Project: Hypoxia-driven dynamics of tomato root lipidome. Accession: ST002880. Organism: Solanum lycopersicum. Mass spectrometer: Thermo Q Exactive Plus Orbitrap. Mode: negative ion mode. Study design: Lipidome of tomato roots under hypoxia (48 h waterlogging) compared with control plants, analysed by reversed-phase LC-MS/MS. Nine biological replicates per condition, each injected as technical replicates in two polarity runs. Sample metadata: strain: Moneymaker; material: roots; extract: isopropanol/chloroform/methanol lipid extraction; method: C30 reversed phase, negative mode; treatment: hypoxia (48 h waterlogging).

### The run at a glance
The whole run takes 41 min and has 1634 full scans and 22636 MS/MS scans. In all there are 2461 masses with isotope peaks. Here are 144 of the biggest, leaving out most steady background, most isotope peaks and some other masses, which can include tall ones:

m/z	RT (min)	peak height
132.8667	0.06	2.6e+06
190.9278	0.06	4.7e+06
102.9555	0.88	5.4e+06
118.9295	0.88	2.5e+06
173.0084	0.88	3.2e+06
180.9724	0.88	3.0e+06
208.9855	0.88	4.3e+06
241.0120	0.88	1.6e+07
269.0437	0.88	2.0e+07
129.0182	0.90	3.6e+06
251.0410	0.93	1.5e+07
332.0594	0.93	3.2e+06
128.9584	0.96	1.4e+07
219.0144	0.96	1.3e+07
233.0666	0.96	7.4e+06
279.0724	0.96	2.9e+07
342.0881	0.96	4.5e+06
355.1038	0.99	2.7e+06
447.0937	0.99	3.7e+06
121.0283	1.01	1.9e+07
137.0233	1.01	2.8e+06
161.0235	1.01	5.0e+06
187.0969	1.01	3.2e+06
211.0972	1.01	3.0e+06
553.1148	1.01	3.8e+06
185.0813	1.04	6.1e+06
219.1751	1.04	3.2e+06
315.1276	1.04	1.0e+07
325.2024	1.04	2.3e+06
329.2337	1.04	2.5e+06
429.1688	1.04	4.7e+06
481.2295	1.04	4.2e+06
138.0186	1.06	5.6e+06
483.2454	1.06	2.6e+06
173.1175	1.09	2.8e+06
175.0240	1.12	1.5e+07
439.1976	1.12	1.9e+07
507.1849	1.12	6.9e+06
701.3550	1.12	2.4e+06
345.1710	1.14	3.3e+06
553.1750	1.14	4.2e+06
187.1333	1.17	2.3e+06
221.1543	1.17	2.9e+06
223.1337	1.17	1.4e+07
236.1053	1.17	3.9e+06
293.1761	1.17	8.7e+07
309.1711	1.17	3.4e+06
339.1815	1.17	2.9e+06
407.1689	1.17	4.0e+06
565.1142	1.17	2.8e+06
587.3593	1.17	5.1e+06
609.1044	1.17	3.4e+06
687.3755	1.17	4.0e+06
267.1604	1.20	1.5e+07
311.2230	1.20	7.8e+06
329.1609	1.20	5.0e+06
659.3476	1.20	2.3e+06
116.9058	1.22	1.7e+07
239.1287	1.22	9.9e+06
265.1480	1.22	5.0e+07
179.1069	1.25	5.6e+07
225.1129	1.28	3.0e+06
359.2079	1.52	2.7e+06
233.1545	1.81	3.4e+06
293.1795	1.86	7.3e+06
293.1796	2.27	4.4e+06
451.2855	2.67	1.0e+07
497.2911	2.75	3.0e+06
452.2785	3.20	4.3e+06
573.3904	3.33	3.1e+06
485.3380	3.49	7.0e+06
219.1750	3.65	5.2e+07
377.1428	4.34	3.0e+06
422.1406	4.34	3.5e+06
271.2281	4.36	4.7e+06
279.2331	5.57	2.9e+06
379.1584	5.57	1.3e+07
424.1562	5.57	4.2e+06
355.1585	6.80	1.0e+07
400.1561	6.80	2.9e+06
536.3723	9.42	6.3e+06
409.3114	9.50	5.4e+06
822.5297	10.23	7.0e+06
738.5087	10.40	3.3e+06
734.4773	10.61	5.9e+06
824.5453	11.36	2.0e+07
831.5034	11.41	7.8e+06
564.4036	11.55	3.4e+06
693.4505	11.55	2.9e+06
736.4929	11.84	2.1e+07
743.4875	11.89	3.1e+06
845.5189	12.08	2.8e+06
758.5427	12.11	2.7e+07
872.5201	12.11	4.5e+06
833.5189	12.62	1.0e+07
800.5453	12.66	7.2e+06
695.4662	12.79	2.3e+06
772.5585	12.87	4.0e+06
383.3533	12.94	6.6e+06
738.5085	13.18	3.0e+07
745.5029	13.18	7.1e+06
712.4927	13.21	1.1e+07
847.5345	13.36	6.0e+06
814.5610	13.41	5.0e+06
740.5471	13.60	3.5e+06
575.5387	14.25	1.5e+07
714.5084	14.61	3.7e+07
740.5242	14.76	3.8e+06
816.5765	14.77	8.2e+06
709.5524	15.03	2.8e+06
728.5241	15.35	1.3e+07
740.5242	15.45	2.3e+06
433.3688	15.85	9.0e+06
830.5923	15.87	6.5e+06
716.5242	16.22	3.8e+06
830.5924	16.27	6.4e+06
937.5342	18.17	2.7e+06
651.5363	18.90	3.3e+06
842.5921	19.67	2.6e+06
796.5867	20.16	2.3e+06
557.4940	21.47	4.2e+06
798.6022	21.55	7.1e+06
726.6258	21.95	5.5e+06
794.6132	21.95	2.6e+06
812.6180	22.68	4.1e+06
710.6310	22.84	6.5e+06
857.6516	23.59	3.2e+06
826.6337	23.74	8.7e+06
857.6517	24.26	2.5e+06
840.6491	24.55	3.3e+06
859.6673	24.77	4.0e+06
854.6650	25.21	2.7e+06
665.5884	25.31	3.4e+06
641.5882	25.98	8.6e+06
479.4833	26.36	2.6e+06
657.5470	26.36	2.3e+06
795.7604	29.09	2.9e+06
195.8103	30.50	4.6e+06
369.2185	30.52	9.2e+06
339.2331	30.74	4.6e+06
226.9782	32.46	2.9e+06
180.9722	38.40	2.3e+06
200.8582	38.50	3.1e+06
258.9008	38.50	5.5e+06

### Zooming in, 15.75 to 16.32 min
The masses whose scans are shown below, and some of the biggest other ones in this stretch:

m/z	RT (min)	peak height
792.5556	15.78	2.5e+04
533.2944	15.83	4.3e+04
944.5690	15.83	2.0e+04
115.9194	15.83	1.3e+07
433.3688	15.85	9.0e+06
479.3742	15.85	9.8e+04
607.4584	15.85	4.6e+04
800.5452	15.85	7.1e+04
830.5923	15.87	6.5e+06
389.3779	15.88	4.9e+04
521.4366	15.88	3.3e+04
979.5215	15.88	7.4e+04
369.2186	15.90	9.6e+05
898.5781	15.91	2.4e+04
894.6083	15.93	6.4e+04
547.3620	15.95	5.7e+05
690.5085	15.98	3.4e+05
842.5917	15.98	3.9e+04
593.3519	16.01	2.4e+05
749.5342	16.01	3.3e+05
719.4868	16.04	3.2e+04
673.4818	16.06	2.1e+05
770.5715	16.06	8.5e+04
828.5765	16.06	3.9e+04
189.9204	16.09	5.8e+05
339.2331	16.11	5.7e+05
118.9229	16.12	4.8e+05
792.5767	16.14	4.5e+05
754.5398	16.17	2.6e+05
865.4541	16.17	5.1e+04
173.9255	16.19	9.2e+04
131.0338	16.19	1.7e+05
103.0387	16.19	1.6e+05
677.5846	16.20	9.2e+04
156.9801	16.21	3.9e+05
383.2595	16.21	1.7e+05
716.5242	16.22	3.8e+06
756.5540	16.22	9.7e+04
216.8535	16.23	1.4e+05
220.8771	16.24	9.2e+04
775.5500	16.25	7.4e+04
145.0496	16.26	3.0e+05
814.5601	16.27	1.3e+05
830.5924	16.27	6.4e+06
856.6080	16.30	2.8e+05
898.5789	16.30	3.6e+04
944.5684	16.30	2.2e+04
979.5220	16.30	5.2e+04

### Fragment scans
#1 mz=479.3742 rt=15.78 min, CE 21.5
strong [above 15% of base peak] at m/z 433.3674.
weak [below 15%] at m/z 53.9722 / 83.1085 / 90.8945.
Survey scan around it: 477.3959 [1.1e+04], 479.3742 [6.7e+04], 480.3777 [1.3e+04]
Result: Best ion formula, uncertain: C29H51O5-.
Peaks:
433.3674 C28H49O3- (CH2O2 lost)

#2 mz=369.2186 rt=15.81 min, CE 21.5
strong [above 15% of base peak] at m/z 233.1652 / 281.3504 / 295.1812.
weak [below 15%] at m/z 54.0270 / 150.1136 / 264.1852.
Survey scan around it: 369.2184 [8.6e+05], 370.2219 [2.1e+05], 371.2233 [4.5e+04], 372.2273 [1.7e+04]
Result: Best ion formula, uncertain: C22H29N2O3-.
Peaks:
295.1812 C19H23N2O- (C3H6O2 lost)
264.1852 C15H24N2O2-•
233.1652 C14H21N2O- (C8H8O2 lost)
150.1136 C6H16NO3-

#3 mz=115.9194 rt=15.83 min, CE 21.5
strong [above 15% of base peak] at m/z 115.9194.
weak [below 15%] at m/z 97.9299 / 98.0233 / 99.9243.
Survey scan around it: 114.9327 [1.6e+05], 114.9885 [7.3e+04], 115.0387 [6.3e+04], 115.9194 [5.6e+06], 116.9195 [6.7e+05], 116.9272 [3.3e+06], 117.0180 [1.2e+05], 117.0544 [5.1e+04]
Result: Reads as inorganic or metal-containing ion.

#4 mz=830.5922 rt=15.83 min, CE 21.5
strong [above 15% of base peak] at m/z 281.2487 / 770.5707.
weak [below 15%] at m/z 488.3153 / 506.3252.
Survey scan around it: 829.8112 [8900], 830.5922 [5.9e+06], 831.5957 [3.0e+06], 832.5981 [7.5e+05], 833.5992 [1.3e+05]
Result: Likely formula C44H84NO8P ([M+HCOO]-, ion C45H85NO10P-). Class: Glycerophospholipids.
Peaks:
770.5707 C43H81NO8P- (C2H4O2 lost)
506.3252 C25H49NO7P-
281.2487 C18H33O2-

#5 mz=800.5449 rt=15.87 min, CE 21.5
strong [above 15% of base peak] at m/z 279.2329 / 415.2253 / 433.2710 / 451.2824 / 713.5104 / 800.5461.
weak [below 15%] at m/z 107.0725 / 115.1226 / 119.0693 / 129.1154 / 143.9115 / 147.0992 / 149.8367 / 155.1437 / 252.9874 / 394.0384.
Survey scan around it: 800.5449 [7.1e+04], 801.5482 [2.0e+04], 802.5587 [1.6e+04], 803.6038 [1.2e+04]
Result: Composition C43H79NO10P-; not identified further.

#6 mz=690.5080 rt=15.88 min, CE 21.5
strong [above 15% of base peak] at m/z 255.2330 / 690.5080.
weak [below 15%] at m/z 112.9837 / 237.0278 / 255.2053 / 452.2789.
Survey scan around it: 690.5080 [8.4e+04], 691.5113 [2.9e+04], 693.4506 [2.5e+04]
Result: A weak lead: PE 32:0, C37H74NO8P, [M-H]-.
Peaks:
690.5080 precursor
452.2789 C21H43NO7P-
255.2330 C16H31O2-

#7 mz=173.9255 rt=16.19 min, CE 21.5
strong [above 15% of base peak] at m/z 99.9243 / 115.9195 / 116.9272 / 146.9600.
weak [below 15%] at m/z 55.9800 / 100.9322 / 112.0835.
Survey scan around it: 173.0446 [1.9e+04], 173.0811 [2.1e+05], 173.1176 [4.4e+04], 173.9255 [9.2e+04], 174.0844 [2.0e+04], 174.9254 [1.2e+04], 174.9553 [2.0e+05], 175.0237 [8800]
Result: Reads as inorganic or metal-containing ion.

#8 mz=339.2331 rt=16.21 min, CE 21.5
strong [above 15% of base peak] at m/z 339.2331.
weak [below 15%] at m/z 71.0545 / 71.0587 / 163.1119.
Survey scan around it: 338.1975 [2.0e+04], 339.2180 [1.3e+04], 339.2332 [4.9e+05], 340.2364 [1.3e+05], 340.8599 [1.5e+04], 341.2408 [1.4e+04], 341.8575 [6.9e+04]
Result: [M-H]- of C23H32O2, probably 2,2`-Methylenebis(6-tert-butyl-p-cresol), Cc1cc(Cc2cc(C)cc(C(C)(C)C)c2O)c(O)c(C(C)(C)C)c1. Class: Benzene and substituted derivatives. This scan alone may not settle the call.
Possible structures for C23H32O2 [M-H]- (probability):
2,2`-Methylenebis(6-tert-butyl-p-cresol), Cc1cc(Cc2cc(C)cc(C(C)(C)C)c2O)c(O)c(C(C)(C)C)c1, p=0.79
something else, p=0.21
Peaks:
339.2331 precursor
163.1119 C11H15O- (*c1cc(C)cc(C(C)(C)C)c1O)

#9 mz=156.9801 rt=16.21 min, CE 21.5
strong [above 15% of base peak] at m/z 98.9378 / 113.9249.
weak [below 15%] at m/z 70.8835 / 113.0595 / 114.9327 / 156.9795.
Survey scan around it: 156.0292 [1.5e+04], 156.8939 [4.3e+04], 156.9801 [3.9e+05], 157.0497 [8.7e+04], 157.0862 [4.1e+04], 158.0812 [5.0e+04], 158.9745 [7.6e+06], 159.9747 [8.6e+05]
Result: Reads as inorganic or metal-containing ion.

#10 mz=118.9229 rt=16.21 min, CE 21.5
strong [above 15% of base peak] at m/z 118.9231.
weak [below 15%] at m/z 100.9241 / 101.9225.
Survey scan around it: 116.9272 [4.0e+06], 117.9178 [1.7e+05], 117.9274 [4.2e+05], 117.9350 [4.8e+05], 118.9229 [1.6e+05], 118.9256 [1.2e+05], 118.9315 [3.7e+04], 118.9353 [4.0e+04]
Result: Reads as inorganic or metal-containing ion. This scan alone may not settle the call. The spectrum may be mixed.

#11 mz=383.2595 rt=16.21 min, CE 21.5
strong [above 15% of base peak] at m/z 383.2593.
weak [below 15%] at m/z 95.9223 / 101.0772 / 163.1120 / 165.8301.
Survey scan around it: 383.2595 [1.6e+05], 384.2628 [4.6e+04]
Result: Composition C25H35O3-; not identified further. This scan alone may not settle the call.

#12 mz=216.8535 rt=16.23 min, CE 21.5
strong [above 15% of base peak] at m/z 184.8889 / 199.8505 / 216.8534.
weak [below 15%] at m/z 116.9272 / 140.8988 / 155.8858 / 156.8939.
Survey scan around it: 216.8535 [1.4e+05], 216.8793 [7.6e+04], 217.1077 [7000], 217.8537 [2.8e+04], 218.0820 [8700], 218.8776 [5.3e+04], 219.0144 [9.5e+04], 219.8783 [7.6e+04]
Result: Reads as inorganic or metal-containing ion.

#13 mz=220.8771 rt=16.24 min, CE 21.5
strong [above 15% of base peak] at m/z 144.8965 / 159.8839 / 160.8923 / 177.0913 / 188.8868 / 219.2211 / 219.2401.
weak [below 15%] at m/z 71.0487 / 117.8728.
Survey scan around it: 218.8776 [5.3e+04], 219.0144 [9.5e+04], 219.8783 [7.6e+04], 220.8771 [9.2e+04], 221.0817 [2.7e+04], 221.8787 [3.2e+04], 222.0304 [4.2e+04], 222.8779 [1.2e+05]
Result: Reads as inorganic or metal-containing ion.

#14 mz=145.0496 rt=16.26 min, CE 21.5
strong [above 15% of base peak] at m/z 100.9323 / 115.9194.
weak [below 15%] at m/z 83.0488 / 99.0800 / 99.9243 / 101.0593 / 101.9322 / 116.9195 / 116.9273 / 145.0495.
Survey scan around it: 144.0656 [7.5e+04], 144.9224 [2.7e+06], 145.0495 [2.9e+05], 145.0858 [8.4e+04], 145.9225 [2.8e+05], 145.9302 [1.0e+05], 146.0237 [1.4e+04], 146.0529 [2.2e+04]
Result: Reads as inorganic or metal-containing ion. The spectrum may be mixed.

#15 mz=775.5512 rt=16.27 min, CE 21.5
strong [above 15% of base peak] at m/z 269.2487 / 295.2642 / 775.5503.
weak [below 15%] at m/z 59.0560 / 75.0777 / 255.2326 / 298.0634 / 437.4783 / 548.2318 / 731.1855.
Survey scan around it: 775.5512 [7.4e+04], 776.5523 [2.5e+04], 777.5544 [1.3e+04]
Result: Best ion formula, uncertain: C42H80O10P-.
Peaks:
775.5503 precursor
295.2642 C19H35O2-
269.2487 C17H33O2-
255.2326 C16H31O2-

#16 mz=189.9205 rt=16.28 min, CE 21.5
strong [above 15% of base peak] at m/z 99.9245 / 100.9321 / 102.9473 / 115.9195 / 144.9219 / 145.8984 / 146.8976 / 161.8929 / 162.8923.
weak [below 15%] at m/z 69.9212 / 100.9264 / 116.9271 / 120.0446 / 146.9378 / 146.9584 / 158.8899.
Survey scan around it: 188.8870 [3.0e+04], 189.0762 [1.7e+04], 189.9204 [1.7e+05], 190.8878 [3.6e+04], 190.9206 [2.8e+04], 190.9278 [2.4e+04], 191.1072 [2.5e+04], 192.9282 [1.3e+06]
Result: Reads as inorganic or metal-containing ion.

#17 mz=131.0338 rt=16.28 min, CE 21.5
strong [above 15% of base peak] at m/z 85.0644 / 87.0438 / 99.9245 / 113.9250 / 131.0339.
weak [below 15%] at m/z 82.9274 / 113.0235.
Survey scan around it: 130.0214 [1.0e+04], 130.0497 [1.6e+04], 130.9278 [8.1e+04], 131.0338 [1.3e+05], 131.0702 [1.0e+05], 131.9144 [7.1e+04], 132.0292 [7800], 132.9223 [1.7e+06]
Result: Neutral losses: CO2 to 87.0438. The spectrum may be mixed.

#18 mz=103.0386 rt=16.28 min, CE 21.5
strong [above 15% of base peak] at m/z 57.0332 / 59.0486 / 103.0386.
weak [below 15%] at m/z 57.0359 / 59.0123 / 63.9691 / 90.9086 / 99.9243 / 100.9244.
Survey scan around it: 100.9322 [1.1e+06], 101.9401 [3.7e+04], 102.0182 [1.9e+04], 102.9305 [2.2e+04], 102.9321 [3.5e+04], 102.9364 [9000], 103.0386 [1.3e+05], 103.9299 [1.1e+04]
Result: Neutral losses: CO2 to 59.0486, CH2O2 to 57.0332.

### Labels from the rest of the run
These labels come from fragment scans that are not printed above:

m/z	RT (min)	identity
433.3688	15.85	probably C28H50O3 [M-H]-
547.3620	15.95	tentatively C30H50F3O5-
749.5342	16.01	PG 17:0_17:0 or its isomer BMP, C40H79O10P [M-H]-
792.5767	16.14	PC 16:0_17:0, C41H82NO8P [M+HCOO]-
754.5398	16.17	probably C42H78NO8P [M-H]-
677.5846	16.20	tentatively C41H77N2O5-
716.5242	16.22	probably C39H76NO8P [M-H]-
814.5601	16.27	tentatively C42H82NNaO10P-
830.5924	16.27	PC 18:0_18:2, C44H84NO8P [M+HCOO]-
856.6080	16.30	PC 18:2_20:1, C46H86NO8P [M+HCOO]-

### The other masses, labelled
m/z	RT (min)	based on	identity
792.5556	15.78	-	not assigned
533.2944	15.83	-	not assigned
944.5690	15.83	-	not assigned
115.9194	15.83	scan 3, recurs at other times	probably an inorganic or metal-containing ion (perhaps background, or a peak's tail)
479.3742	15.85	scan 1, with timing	probably [M+HCOO]- of the molecule that gives 433.3688 (C28H50O3)
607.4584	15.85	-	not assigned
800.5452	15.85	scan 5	probably C43H79NO10P-
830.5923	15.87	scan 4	probably C44H84NO8P [M+HCOO]-
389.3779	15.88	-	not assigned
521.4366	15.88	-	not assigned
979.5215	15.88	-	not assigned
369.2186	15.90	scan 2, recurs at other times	tentatively C22H29N2O3- (perhaps background, or a peak's tail)
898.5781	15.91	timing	probably [M+HCOO+HCOONa]- of the molecule that gives 830.5923 (C44H84NO8P)
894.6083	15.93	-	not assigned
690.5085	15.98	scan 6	tentatively PE 32:0, C37H74NO8P [M-H]-
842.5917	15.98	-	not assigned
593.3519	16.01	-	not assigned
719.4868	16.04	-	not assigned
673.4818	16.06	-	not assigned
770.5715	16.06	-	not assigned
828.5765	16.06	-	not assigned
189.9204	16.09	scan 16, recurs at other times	probably an inorganic or metal-containing ion (perhaps background, or a peak's tail)
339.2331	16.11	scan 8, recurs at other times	likely 2,2`-Methylenebis(6-tert-butyl-p-cresol), C23H32O2 [M-H]-, usually a lab contaminant (perhaps background, or a peak's tail)
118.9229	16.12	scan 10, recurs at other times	probably an inorganic or metal-containing ion (perhaps background, or a peak's tail)
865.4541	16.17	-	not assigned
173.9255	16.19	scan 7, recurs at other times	probably an inorganic or metal-containing ion (perhaps background, or a peak's tail)
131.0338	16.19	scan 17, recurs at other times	not assigned (perhaps background, or a peak's tail)
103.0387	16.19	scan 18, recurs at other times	not assigned (perhaps background, or a peak's tail)
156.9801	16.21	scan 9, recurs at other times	probably an inorganic or metal-containing ion (perhaps background, or a peak's tail)
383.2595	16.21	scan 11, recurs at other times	probably C25H35O3- (perhaps background, or a peak's tail)
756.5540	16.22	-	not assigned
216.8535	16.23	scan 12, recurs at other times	probably an inorganic or metal-containing ion (perhaps background, or a peak's tail)
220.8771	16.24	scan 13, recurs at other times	probably an inorganic or metal-containing ion (perhaps background, or a peak's tail)
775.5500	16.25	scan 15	tentatively C42H80O10P-
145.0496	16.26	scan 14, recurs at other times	probably an inorganic or metal-containing ion (perhaps background, or a peak's tail)
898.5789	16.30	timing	probably [M+HCOO+HCOONa]- of the molecule that gives 830.5924 (PC 18:0_18:2)
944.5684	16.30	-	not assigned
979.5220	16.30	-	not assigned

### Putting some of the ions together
- At 15.85 min, 2 masses probably come from one molecule, C28H50O3: 433.3688 [M-H]- and 479.3742 [M+HCOO]-.
- At 15.87 min, 2 masses probably come from one molecule, C44H84NO8P: 830.5923 [M+HCOO]- and 898.5781 [M+HCOO+HCOONa]-.
- At 16.27 min, 2 masses probably come from one molecule, PC 18:0_18:2 (C44H84NO8P): 830.5924 [M+HCOO]- and 898.5789 [M+HCOO+HCOONa]-.